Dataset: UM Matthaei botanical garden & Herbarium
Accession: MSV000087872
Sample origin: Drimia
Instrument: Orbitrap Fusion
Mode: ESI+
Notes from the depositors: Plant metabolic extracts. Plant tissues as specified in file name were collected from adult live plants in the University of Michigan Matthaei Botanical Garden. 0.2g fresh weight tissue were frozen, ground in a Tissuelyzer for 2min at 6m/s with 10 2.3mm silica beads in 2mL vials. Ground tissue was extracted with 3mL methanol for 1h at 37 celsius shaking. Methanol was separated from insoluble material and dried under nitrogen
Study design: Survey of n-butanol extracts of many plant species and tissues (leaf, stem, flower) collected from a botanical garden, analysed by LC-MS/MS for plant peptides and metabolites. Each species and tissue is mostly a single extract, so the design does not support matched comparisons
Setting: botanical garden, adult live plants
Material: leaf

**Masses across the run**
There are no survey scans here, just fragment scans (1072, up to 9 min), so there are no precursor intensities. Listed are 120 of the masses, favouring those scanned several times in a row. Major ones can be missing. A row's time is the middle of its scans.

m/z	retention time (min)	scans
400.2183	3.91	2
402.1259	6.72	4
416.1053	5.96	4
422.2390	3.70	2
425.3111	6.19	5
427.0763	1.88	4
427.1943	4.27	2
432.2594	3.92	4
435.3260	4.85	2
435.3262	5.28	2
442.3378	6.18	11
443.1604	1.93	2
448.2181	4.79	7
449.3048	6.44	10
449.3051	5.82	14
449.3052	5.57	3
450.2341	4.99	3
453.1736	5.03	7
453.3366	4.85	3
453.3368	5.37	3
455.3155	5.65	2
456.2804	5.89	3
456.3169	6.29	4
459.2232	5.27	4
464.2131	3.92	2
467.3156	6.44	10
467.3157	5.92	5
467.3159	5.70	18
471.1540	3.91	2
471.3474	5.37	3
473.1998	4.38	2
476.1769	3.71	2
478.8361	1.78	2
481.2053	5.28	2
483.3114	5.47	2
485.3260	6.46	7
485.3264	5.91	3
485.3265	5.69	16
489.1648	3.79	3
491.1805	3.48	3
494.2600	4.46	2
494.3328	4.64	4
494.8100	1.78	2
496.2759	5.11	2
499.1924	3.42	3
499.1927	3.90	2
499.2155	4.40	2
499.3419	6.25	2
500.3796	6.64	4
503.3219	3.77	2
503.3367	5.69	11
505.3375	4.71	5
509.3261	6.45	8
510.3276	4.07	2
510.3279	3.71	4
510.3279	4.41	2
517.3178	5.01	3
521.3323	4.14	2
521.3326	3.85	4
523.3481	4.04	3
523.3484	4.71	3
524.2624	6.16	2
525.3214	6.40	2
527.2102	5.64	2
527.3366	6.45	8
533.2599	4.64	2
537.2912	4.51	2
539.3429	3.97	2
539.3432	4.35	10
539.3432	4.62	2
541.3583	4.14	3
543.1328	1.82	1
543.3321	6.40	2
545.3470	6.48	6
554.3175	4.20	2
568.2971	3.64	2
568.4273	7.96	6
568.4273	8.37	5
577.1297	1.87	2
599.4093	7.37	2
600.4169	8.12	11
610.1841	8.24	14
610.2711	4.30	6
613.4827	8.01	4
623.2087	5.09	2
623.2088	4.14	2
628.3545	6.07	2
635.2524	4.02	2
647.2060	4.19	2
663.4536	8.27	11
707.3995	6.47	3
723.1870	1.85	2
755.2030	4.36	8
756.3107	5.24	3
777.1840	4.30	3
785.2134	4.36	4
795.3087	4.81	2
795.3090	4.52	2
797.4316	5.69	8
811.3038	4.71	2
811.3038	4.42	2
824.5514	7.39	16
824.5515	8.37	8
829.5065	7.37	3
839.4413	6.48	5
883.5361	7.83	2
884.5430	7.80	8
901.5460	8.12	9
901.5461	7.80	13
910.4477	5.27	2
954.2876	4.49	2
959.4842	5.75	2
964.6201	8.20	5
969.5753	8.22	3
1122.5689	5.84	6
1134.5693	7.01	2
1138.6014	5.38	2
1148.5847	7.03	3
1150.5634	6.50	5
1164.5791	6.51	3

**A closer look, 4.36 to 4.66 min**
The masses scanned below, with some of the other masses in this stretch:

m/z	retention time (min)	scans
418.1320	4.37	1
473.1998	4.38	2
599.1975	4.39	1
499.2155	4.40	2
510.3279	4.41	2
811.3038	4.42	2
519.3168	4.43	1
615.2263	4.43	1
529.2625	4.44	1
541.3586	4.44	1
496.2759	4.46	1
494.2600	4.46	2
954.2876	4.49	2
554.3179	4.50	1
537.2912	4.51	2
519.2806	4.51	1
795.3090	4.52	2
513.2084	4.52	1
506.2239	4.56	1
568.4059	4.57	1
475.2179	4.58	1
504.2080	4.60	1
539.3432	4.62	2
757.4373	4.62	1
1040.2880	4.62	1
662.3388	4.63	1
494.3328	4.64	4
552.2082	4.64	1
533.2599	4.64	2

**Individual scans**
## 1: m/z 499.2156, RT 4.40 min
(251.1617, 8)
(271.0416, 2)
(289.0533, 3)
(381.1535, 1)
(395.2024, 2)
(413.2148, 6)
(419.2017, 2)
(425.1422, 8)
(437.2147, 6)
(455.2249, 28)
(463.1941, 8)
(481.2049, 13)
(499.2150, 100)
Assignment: Ion C22H36NaO11+, likely [M+Na]+ of C22H36O11; structure open. (p = 0.93).
Assigned peaks: 251.1617 = C13H24NaO3+ | 271.0416 = C9H12NaO8+ | 289.0533 = C9H14NaO9+ | 395.2024 = C19H32NaO7+ | 413.2148 = C19H34NaO8+ (C3H2O3 lost) | 425.1422 = C18H26NaO10+ (C4H10O lost) | 437.2147 = C21H34NaO8+ (CH2O3 lost) | 455.2249 = C21H36NaO9+ (CO2 lost) | 481.2049 = C22H34NaO10+ (H2O lost) | 499.2150 = C22H36NaO11+ precursor

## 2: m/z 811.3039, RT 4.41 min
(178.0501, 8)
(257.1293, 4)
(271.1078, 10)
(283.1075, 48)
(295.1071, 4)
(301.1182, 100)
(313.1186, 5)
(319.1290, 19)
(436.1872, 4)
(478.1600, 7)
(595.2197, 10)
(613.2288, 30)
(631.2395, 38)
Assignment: Ion formula probably C39H47N4O15+. (p = 0.60).
Assigned peaks: 178.0501 = C9H8NO3+ | 271.1078 = C15H15N2O3+ | 283.1075 = C16H15N2O3+ | 301.1182 = C16H17N2O4+ | 313.1186 = C17H17N2O4+ | 319.1290 = C16H19N2O5+ | 478.1600 = C25H24N3O7+ | 595.2197 = C32H35O11+

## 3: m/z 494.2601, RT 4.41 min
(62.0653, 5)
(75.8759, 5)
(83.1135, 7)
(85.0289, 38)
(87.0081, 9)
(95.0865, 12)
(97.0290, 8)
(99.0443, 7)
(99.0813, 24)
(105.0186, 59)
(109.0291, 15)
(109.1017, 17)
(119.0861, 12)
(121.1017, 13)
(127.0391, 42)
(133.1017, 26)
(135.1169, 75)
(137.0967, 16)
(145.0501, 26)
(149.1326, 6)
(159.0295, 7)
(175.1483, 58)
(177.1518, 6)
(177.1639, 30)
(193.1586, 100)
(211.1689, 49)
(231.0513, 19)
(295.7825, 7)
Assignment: Comes out with scan 1, and together they fit one molecule, C22H36O11, as [M+Na]+ there and [M+NH4]+ here. So this ion is probably C22H40NO11+.
Assigned peaks: 85.0289 = C4H5O2+ | 87.0081 = C3H3O3+ | 95.0865 = C7H11+ | 97.0290 = C5H5O2+ | 99.0443 = C5H7O2+ | 99.0813 = C6H11O+ | 105.0186 = C3H5O4+ | 109.0291 = C6H5O2+ | 109.1017 = C8H13+ | 119.0861 = C9H11+ | 121.1017 = C9H13+ | 127.0391 = C6H7O3+ | 133.1017 = C10H13+ | 135.1169 = C10H15+ | 137.0967 = C9H13O+ | 145.0501 = C6H9O4+ | 149.1326 = C11H17+ | 159.0295 = C6H7O5+ | 175.1483 = C13H19+ | 177.1639 = C13H21+ | 193.1586 = C13H21O+ | 211.1689 = C13H23O2+ | 231.0513 = C9H11O7+

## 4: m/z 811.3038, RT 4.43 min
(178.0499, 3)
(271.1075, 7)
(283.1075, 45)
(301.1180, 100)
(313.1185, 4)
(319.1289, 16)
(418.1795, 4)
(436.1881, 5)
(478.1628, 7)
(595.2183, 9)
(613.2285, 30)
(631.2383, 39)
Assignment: Ion formula probably C39H47N4O15+. (p = 0.60).
Assigned peaks: 271.1075 = C15H15N2O3+ | 283.1075 = C16H15N2O3+ | 301.1180 = C16H17N2O4+ | 313.1185 = C17H17N2O4+ | 319.1289 = C16H19N2O5+ | 418.1795 = C29H24NO2+ | 436.1881 = C24H26N3O5+ | 595.2183 = C32H35O11+

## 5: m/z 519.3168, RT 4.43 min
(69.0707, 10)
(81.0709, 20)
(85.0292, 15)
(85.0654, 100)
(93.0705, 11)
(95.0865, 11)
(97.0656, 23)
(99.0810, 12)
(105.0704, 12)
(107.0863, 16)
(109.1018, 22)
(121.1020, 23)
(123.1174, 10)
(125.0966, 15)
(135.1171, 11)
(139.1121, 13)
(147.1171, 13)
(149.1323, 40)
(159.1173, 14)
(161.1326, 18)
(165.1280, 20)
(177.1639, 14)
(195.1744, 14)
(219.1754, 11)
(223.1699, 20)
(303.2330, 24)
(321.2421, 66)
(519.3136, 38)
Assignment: Ion formula probably C26H47O10+. (p = 0.58).
Assigned peaks: 69.0707 = C5H9+ | 81.0709 = C6H9+ | 85.0292 = C4H5O2+ | 85.0654 = C5H9O+ | 93.0705 = C7H9+ | 95.0865 = C7H11+ | 97.0656 = C6H9O+ | 99.0810 = C6H11O+ | 105.0704 = C8H9+ | 107.0863 = C8H11+ | 109.1018 = C8H13+ | 121.1020 = C9H13+ | 123.1174 = C9H15+ | 125.0966 = C8H13O+ | 135.1171 = C10H15+ | 139.1121 = C9H15O+ | 147.1171 = C11H15+ | 149.1323 = C11H17+ | 159.1173 = C12H15+ | 161.1326 = C12H17+ | 165.1280 = C11H17O+ | 177.1639 = C13H21+ | 195.1744 = C13H23O+ | 219.1754 = C15H23O+ | 223.1699 = C14H23O2+ | 321.2421 = C20H33O3+ | 519.3136 = C26H47O10+ precursor

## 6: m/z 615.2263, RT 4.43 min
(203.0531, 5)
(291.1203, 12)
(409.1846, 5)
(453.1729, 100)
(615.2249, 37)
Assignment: Ion C26H40NaO15+, likely [M+Na]+ of C26H40O15; structure open. (p = 0.99).
Assigned peaks: 203.0531 = C6H12NaO6+ | 291.1203 = C14H20NaO5+ | 453.1729 = C20H30NaO10+ | 615.2249 = C26H40NaO15+ precursor

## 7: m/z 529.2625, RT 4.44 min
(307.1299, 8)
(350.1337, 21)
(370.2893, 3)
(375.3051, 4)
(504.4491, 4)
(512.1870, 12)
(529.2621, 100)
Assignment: Ion formula probably C26H41O11+. This scan alone may not settle the call.

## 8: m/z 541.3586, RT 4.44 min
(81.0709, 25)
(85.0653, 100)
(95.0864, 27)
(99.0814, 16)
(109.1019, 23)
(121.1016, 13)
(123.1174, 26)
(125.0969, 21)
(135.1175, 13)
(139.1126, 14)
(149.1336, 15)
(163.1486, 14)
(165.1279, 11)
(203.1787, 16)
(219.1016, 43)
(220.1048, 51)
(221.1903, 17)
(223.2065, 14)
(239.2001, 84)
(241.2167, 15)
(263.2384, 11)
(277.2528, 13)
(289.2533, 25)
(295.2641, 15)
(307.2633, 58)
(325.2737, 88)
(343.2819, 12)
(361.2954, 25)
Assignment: Ion formula probably C26H53O11+. (p = 0.59).
Assigned peaks: 81.0709 = C6H9+ | 85.0653 = C5H9O+ | 95.0864 = C7H11+ | 99.0814 = C6H11O+ | 109.1019 = C8H13+ | 121.1016 = C9H13+ | 123.1174 = C9H15+ | 125.0969 = C8H13O+ | 135.1175 = C10H15+ | 139.1126 = C9H15O+ | 163.1486 = C12H19+ | 165.1279 = C11H17O+ | 203.1787 = C15H23+ | 219.1016 = C13H15O3+ | 221.1903 = C15H25O+ | 223.2065 = C15H27O+ | 239.2001 = C15H27O2+ | 241.2167 = C15H29O2+ | 263.2384 = C18H31O+ | 277.2528 = C19H33O+ | 289.2533 = C20H33O+ | 295.2641 = C19H35O2+ | 361.2954 = C20H41O5+

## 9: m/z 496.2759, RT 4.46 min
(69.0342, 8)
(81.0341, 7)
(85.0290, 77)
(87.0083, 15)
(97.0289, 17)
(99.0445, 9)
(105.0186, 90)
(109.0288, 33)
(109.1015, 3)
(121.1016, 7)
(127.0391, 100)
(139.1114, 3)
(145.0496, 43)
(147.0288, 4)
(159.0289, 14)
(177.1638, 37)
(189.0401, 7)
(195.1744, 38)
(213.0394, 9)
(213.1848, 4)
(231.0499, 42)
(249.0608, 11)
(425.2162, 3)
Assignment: Ion C22H42NO11+, likely [M+NH4]+ of C22H38O11; structure open. (p = 0.96).
Assigned peaks: 69.0342 = C4H5O+ | 81.0341 = C5H5O+ | 85.0290 = C4H5O2+ | 87.0083 = C3H3O3+ | 97.0289 = C5H5O2+ | 99.0445 = C5H7O2+ | 105.0186 = C3H5O4+ | 109.0288 = C6H5O2+ | 121.1016 = C9H13+ | 127.0391 = C6H7O3+ | 145.0496 = C6H9O4+ | 159.0289 = C6H7O5+ | 177.1638 = C13H21+ | 189.0401 = C7H9O6+ | 195.1744 = C13H23O+ | 213.0394 = C9H9O6+ | 231.0499 = C9H11O7+ | 249.0608 = C9H13O8+

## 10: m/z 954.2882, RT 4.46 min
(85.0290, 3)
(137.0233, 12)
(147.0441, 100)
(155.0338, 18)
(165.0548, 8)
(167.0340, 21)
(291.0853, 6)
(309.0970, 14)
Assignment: Ion C42H52NO24+, likely [M+NH4]+ of C42H48O24; structure open. (p = 0.75).
Assigned peaks: 137.0233 = C7H5O3+ | 147.0441 = C9H7O2+ | 155.0338 = C7H7O4+ | 165.0548 = C9H9O3+ | 167.0340 = C8H7O4+ | 291.0853 = C15H15O6+ | 309.0970 = C15H17O7+

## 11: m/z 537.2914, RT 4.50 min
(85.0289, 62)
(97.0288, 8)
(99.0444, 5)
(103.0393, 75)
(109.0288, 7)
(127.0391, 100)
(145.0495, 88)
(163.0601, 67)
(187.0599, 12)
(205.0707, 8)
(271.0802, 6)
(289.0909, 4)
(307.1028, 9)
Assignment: Ion C25H45O12+, likely [M+H]+ of C25H44O12; structure open. (p = 0.87).
Assigned peaks: 85.0289 = C4H5O2+ | 97.0288 = C5H5O2+ | 99.0444 = C5H7O2+ | 103.0393 = C4H7O3+ | 109.0288 = C6H5O2+ | 127.0391 = C6H7O3+ | 145.0495 = C6H9O4+ | 163.0601 = C6H11O5+ | 187.0599 = C8H11O5+ | 205.0707 = C8H13O6+ | 271.0802 = C12H15O7+ | 289.0909 = C12H17O8+ | 307.1028 = C12H19O9+

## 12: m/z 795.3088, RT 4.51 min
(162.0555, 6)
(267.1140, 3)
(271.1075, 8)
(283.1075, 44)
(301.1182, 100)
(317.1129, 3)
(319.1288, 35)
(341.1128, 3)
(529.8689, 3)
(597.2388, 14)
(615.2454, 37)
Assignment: Ion formula probably C38H51O18+. This ion alone may not settle the call. Some main peaks are unassigned, so the spectrum may be mixed.

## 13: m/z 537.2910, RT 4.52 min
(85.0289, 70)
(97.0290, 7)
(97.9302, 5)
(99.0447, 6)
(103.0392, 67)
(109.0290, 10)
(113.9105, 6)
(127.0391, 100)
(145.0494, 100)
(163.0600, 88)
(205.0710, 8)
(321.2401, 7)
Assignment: Ion C25H45O12+, likely [M+H]+ of C25H44O12; structure open. (p = 0.87).
Assigned peaks: 85.0289 = C4H5O2+ | 97.0290 = C5H5O2+ | 99.0447 = C5H7O2+ | 103.0392 = C4H7O3+ | 109.0290 = C6H5O2+ | 127.0391 = C6H7O3+ | 145.0494 = C6H9O4+ | 163.0600 = C6H11O5+ | 205.0710 = C8H13O6+

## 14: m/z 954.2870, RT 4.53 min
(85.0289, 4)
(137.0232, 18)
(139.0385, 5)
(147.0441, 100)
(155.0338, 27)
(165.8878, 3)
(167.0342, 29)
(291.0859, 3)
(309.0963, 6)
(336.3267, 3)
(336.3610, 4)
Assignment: Ion C42H52NO24+, likely [M+NH4]+ of C42H48O24; structure open. (p = 0.75).
Assigned peaks: 137.0232 = C7H5O3+ | 139.0385 = C7H7O3+ | 147.0441 = C9H7O2+ | 155.0338 = C7H7O4+ | 167.0342 = C8H7O4+ | 309.0963 = C15H17O7+

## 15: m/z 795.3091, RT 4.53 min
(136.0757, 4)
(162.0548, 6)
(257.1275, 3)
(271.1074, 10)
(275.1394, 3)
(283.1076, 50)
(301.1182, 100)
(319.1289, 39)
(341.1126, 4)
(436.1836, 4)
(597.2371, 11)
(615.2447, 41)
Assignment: Ion formula probably C38H51O18+. This ion alone may not settle the call. Some main peaks are unassigned, so the spectrum may be mixed.

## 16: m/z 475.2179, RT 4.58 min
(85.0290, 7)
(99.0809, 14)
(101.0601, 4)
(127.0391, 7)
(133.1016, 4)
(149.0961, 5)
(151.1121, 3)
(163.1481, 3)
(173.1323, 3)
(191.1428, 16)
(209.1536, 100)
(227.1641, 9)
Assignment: The ion is C22H35O11+. (p = 0.99).
Assigned peaks: 85.0290 = C4H5O2+ | 99.0809 = C6H11O+ | 127.0391 = C6H7O3+ | 133.1016 = C10H13+ | 149.0961 = C10H13O+ | 191.1428 = C13H19O+ | 209.1536 = C13H21O2+ | 227.1641 = C13H23O3+

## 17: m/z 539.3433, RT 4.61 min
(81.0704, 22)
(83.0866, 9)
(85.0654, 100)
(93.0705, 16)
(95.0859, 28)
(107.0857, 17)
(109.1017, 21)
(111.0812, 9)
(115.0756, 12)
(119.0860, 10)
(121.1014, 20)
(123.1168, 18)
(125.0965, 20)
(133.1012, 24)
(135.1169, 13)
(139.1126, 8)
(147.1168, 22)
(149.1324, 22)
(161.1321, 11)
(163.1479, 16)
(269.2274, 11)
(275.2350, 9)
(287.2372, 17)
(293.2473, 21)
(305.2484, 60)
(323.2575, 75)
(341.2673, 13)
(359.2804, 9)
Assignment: Ion formula probably C26H51O11+. This ion alone may not settle the call. (p = 0.68).
Assigned peaks: 81.0704 = C6H9+ | 83.0866 = C6H11+ | 85.0654 = C5H9O+ | 93.0705 = C7H9+ | 95.0859 = C7H11+ | 107.0857 = C8H11+ | 109.1017 = C8H13+ | 111.0812 = C7H11O+ | 115.0756 = C6H11O2+ | 119.0860 = C9H11+ | 121.1014 = C9H13+ | 123.1168 = C9H15+ | 125.0965 = C8H13O+ | 133.1012 = C10H13+ | 135.1169 = C10H15+ | 139.1126 = C9H15O+ | 147.1168 = C11H15+ | 149.1324 = C11H17+ | 161.1321 = C12H17+ | 163.1479 = C12H19+ | 269.2274 = C20H29+ | 287.2372 = C20H31O+ | 293.2473 = C19H33O2+ | 341.2673 = C20H37O4+ | 359.2804 = C20H39O5+

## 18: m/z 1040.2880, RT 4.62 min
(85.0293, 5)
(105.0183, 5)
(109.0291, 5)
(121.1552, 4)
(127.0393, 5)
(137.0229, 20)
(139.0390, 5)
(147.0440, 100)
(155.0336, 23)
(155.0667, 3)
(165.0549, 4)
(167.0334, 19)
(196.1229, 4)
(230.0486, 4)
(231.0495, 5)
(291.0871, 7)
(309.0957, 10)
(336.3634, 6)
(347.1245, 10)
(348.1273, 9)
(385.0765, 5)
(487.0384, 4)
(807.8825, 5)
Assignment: Ion formula probably C45H54NO27+. (p = 0.73). Likely class: Flavonoids.
Assigned peaks: 85.0293 = C4H5O2+ | 105.0183 = C3H5O4+ | 109.0291 = C6H5O2+ | 127.0393 = C6H7O3+ | 137.0229 = C7H5O3+ | 139.0390 = C7H7O3+ | 147.0440 = C9H7O2+ | 155.0336 = C7H7O4+ | 165.0549 = C9H9O3+ | 167.0334 = C8H7O4+ | 231.0495 = C9H11O7+ | 291.0871 = C15H15O6+ | 309.0957 = C15H17O7+ | 385.0765 = C16H17O11+

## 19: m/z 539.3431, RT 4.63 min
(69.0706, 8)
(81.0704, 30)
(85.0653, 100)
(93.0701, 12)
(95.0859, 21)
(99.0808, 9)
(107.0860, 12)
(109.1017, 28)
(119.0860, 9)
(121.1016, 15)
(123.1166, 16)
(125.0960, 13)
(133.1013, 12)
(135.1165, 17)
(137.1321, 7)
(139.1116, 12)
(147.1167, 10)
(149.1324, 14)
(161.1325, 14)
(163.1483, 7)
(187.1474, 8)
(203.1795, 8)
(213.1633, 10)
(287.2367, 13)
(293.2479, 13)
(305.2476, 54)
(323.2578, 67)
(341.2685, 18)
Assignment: Ion formula probably C26H51O11+. This ion alone may not settle the call. (p = 0.69).
Assigned peaks: 69.0706 = C5H9+ | 81.0704 = C6H9+ | 85.0653 = C5H9O+ | 93.0701 = C7H9+ | 95.0859 = C7H11+ | 99.0808 = C6H11O+ | 107.0860 = C8H11+ | 109.1017 = C8H13+ | 119.0860 = C9H11+ | 121.1016 = C9H13+ | 123.1166 = C9H15+ | 125.0960 = C8H13O+ | 133.1013 = C10H13+ | 135.1165 = C10H15+ | 137.1321 = C10H17+ | 139.1116 = C9H15O+ | 147.1167 = C11H15+ | 149.1324 = C11H17+ | 161.1325 = C12H17+ | 163.1483 = C12H19+ | 187.1474 = C14H19+ | 203.1795 = C15H23+ | 213.1633 = C16H21+ | 287.2367 = C20H31O+ | 293.2479 = C19H33O2+ | 341.2685 = C20H37O4+

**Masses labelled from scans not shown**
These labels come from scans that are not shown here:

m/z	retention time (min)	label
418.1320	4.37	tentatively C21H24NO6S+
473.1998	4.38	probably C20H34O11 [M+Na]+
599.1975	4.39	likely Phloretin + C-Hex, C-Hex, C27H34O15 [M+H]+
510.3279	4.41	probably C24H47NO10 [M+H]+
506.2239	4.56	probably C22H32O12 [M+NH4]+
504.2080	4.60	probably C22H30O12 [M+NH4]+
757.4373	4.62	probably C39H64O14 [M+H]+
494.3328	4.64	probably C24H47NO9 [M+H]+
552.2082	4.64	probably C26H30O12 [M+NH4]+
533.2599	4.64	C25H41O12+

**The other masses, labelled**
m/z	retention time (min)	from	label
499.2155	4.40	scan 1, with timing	probably [M+Na]+ of the molecule that gives 494.2600 (C22H36O11)
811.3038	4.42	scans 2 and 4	tentatively C39H47N4O15+
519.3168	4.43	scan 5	tentatively C26H47O10+
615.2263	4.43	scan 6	probably C26H40O15 [M+Na]+
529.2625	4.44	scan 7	tentatively C26H41O11+
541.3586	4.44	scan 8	tentatively C26H53O11+
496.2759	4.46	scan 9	probably C22H38O11 [M+NH4]+
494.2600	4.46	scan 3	probably C22H36O11 [M+NH4]+
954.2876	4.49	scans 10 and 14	probably C42H48O24 [M+NH4]+
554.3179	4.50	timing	probably [M+NH4]+ of the molecule that gives 537.2912 (C25H44O12)
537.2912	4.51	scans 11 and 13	probably C25H44O12 [M+H]+
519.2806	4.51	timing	probably [M+H-H2O]+ of the molecule that gives 537.2912 (C25H44O12)
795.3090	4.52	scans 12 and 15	tentatively C38H51O18+ (the spectrum may be mixed)
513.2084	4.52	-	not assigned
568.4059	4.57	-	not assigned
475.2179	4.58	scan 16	C22H35O11+
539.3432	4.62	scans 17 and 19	tentatively C26H51O11+
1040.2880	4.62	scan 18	tentatively C45H54NO27+
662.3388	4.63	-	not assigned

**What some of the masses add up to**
- At 4.46 min, 2 masses probably come from one molecule, C22H36O11: 494.2600 [M+NH4]+ and 499.2155 [M+Na]+.
- At 4.51 min, 3 masses probably come from one molecule, C25H44O12: 537.2912 [M+H]+, 554.3179 [M+NH4]+ and 519.2806 [M+H-H2O]+.